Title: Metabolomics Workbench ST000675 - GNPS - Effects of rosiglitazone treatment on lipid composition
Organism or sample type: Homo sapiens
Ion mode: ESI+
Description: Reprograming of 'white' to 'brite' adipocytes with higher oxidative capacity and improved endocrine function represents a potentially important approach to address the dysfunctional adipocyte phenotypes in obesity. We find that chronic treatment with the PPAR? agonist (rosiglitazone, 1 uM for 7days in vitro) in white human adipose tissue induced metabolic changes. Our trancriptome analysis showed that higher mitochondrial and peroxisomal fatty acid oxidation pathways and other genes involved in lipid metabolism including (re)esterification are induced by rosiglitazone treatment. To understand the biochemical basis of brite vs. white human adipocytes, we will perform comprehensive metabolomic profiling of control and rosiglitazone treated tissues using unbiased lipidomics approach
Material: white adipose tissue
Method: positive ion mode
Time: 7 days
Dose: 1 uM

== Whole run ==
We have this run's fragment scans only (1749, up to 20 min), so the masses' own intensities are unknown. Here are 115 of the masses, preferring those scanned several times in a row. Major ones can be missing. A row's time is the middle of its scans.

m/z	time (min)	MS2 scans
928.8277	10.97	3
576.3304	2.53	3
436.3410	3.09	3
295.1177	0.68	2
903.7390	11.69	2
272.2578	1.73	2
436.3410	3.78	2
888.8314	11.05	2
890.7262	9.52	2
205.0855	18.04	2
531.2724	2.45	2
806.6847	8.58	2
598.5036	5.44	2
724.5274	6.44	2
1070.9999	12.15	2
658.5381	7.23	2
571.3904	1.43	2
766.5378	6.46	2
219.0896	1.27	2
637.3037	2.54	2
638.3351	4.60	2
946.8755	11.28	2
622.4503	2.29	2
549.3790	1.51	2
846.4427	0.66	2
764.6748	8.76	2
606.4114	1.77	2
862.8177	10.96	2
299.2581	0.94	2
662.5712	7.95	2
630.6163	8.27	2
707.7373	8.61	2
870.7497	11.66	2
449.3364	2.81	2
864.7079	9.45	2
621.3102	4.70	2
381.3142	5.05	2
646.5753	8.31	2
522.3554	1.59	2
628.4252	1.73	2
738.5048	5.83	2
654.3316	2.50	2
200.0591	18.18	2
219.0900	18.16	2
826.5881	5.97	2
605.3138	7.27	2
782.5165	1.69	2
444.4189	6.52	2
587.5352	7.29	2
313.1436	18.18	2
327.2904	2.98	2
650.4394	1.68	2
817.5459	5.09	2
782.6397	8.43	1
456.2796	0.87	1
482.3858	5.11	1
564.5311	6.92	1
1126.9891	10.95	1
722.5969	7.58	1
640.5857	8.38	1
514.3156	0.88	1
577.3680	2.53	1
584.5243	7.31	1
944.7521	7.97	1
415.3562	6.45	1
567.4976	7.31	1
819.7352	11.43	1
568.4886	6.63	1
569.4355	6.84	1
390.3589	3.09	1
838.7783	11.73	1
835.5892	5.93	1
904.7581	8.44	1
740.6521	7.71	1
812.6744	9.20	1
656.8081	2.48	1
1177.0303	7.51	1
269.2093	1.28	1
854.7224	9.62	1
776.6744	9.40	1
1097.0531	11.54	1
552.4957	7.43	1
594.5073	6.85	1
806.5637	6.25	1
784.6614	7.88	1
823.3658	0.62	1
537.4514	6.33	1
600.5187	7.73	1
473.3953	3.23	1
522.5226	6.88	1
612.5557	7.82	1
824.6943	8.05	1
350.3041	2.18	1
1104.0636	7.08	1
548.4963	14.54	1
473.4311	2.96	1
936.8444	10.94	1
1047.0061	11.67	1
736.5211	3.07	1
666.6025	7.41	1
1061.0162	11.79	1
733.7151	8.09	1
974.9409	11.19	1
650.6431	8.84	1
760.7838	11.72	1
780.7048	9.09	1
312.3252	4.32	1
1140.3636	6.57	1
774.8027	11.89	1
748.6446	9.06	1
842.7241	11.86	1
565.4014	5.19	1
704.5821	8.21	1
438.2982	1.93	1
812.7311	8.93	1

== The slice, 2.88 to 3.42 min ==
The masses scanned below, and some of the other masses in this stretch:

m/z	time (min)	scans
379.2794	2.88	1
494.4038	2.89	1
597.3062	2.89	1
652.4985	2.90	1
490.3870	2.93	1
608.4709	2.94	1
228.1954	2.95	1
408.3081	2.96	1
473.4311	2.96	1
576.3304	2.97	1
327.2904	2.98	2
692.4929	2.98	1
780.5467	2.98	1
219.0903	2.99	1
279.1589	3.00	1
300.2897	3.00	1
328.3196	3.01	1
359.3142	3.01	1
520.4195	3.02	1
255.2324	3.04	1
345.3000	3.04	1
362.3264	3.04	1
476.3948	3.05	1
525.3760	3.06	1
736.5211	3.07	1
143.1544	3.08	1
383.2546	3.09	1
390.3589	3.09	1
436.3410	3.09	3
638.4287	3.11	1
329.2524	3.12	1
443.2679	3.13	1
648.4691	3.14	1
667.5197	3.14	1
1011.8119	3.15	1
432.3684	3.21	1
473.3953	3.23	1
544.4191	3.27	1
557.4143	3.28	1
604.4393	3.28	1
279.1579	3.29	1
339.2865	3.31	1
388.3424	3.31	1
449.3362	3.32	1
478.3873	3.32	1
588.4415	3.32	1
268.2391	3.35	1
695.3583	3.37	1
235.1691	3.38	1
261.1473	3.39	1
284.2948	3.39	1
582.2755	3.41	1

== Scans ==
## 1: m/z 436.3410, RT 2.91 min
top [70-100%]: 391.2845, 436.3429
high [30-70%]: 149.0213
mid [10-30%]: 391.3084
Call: C26H46NO4+; most likely C26H42O4 as [M+NH4]+. No structure assigned. Class: Benzene and substituted derivatives. This scan alone may not settle the call.
Annotated peaks: 391.2845 C24H39O4+; 391.3084 C24H41NO3+•; 436.3429 precursor

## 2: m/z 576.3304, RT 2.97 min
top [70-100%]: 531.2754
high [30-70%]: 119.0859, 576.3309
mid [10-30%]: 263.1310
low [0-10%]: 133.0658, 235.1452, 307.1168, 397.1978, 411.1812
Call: Precursor loses C2H7N to 531.2754. By mass alone: 119.0859 C9H11+.

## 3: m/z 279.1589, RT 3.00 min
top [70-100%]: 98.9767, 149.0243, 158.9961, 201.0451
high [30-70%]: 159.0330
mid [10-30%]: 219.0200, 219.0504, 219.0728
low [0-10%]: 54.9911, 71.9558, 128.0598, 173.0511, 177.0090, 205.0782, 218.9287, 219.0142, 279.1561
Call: Probably not a sample metabolite as such: calcium adduct ion, CaC10H27N2O4+.

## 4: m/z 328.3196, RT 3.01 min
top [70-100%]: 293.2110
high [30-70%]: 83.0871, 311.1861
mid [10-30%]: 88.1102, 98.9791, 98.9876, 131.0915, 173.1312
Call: Tentative composition C20H42NO2+.

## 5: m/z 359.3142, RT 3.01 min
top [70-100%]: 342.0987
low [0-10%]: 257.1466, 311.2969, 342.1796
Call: Tentative composition C21H43O4+. Much of the strong signal is not assigned to this ion.

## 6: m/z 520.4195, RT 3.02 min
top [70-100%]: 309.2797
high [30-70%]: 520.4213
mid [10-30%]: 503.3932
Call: The ion is C28H58NO7+. This scan alone may not settle the call. Much of the strong signal is not assigned to this ion.

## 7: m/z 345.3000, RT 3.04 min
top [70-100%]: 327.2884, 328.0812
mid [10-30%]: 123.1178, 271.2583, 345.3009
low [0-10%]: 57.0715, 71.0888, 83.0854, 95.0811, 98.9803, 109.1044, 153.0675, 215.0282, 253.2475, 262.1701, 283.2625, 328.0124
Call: Tentative composition C20H41O4+. This scan alone may not settle the call.

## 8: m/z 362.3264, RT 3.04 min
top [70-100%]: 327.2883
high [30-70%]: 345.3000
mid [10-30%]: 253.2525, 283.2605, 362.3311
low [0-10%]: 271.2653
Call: Likely the lipid MG 17:0 (C20H40O4, [M+NH4]+).
Annotated peaks: 253.2525 C17H33O+; 327.2883 C20H39O3+; 345.3000 C20H41O4+

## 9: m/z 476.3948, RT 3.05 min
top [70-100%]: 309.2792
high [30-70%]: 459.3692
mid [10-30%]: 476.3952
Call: The ion is C26H54NO6+. This scan alone may not settle the call. Much of the strong signal is not assigned to this ion.

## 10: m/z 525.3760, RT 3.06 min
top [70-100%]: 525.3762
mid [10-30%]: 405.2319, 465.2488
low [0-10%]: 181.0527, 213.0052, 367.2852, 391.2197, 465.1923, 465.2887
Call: Tentative composition C28H54NaO7+. Another ion of the same compound would help confirm this.

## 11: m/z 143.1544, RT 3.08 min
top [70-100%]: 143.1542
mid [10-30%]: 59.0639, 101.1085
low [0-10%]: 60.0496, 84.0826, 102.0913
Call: Tentative composition C8H19N2+. This spectrum alone may not be enough to confirm it.

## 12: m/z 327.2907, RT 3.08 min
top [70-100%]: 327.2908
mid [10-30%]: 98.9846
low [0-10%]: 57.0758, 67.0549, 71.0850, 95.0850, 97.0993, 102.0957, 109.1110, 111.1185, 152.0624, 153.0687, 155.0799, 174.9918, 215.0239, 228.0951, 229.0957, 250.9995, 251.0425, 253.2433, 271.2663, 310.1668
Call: By mass alone: 95.0850 C7H11+, 71.0850 C5H11+, 67.0549 C5H7+.

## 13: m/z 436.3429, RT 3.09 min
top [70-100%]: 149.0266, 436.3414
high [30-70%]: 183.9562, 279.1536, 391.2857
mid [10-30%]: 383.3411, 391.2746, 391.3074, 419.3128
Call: C26H46NO4+; most likely C26H42O4 as [M+NH4]+. No structure assigned.

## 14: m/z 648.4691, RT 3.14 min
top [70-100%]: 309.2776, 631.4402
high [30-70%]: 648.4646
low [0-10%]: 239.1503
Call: Formula candidates: C38H63N3NaO4+ 0.23.

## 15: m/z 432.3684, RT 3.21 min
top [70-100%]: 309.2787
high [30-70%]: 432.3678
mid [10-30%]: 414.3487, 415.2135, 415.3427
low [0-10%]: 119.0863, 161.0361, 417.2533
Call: Tentative composition C24H50NO5+. Much of the strong signal is not assigned to this ion.

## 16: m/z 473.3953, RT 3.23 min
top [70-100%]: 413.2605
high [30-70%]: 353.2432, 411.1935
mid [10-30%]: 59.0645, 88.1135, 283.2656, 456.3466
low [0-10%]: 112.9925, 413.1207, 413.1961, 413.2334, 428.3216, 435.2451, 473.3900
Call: Tentative composition C26H53N2O5+. Another ion of the same compound would help confirm this.

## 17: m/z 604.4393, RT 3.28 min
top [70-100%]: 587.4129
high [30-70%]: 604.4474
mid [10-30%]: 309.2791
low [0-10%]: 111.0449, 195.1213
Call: Precursor loses NH3 to 587.4129. Formula candidates: C32H62NO9+ 0.64. If right, neutral C32H58O9, [M+NH4]+. If C32H62NO9+: peaks explained: 587.4129 C32H59O9+, 309.2791 C20H37O2+, 195.1213 C8H19O5+, 111.0449 C6H7O2+.

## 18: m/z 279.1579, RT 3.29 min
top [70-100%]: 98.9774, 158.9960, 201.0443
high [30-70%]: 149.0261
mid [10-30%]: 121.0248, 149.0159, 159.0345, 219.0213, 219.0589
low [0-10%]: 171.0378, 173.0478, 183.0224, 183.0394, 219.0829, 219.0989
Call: Tentative composition C16H23O4+. Possibly formed in the source. Much of the strong signal is not assigned to this ion.

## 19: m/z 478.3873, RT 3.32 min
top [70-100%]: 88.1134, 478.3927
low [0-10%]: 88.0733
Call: Tentative composition C29H52NO4+. This scan alone may not settle the call.

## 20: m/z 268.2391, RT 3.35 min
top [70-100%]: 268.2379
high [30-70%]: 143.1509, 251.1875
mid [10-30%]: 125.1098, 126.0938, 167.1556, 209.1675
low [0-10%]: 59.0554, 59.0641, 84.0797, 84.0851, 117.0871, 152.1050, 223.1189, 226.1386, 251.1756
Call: Precursor loses C3H9N to 209.1675. By mass alone: 84.0797 C5H10N+.

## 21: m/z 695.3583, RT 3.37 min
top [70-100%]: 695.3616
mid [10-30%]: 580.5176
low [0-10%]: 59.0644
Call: Tentative composition C35H57N2O8P2+. Another ion of the same compound would help confirm this.

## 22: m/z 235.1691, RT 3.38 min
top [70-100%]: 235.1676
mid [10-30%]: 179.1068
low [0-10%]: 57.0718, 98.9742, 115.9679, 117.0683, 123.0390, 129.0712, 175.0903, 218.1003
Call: Tentatively 3,5-Ditert-butyl-4-hydroxybenzaldehyde, CC(C)(C)c1cc(C=O)cc(C(C)(C)C)c1O or a related isomer (C15H22O2, [M+H]+).
Annotated peaks: 179.1068 C11H15O2+; 235.1676 precursor
Candidates for C15H22O2 [M+H]+, with the chance of each: 3,5-Ditert-butyl-4-hydroxybenzaldehyde, CC(C)(C)c1cc(C=O)cc(C(C)(C)C)c1O, p=34%; 3,5-Di-tert-butylsalicylaldehyde, CC(C)(C)c1cc(C=O)c(O)c(C(C)(C)C)c1, p=16%; other, p=50%

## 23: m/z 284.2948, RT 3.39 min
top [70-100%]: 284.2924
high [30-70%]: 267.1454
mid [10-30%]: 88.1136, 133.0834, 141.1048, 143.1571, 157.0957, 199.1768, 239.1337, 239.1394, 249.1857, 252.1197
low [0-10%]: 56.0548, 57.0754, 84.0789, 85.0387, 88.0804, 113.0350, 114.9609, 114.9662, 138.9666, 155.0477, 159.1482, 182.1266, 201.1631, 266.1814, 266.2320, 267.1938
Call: Tentative composition C18H38NO+.

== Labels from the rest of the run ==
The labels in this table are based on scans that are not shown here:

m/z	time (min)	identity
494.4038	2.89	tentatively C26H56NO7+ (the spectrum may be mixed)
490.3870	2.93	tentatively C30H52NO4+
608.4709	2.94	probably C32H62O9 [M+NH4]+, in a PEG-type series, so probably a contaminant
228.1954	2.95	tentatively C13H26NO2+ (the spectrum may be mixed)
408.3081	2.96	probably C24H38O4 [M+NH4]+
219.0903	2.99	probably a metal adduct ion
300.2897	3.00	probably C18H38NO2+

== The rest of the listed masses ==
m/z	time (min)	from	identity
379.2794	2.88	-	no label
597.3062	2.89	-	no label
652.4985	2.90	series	likely an ethoxylated polymer, in a series with steps of C2H4O
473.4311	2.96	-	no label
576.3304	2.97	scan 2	no label
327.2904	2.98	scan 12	no label
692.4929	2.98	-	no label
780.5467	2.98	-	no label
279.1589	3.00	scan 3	probably a calcium adduct ion
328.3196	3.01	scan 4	tentatively C20H42NO2+
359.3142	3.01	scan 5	tentatively C21H43O4+ (the spectrum may be mixed)
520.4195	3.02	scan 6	probably C28H58NO7+ (the spectrum may be mixed), in a PEG-type series, so probably a contaminant
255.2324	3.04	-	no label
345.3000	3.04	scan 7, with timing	probably [M+H]+ of the molecule that gives 362.3264 (likely MG 17:0)
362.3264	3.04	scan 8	likely MG 17:0, C20H40O4 [M+NH4]+
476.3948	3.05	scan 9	probably C26H54NO6+ (the spectrum may be mixed), in a PEG-type series, so probably a contaminant
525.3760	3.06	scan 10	tentatively C28H54NaO7+
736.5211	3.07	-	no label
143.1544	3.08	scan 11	tentatively C8H19N2+
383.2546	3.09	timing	probably [M+K]+ of the molecule that gives 362.3264 (likely MG 17:0)
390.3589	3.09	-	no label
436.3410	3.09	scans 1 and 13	probably C26H42O4 [M+NH4]+
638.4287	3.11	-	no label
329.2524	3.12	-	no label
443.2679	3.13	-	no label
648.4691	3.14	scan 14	no label
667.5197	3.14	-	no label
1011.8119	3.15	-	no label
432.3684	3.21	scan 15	tentatively C24H50NO5+ (the spectrum may be mixed), in a PEG-type series, so probably a contaminant
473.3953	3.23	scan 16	tentatively C26H53N2O5+
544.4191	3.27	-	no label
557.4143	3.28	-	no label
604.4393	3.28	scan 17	no label
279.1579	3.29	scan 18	tentatively C16H23O4+ (the spectrum may be mixed)
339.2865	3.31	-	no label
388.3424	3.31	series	likely an ethoxylated polymer, in a series with steps of C2H4O
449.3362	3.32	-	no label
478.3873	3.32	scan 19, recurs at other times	tentatively C29H52NO4+ (perhaps background, or a peak's tail)
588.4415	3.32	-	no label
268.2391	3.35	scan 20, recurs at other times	no label (perhaps background, or a peak's tail)
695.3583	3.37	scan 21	tentatively C35H57N2O8P2+
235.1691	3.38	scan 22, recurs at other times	tentatively 3,5-Ditert-butyl-4-hydroxybenzaldehyde or an isomer, C15H22O2 [M+H]+, usually a lab contaminant (perhaps background, or a peak's tail)
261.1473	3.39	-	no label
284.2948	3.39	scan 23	tentatively C18H38NO+
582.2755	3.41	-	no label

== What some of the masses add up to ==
- At 3.04 min, 3 masses probably come from one molecule, likely MG 17:0 (C20H40O4): 362.3264 [M+NH4]+, 345.3000 [M+H]+ and 383.2546 [M+K]+.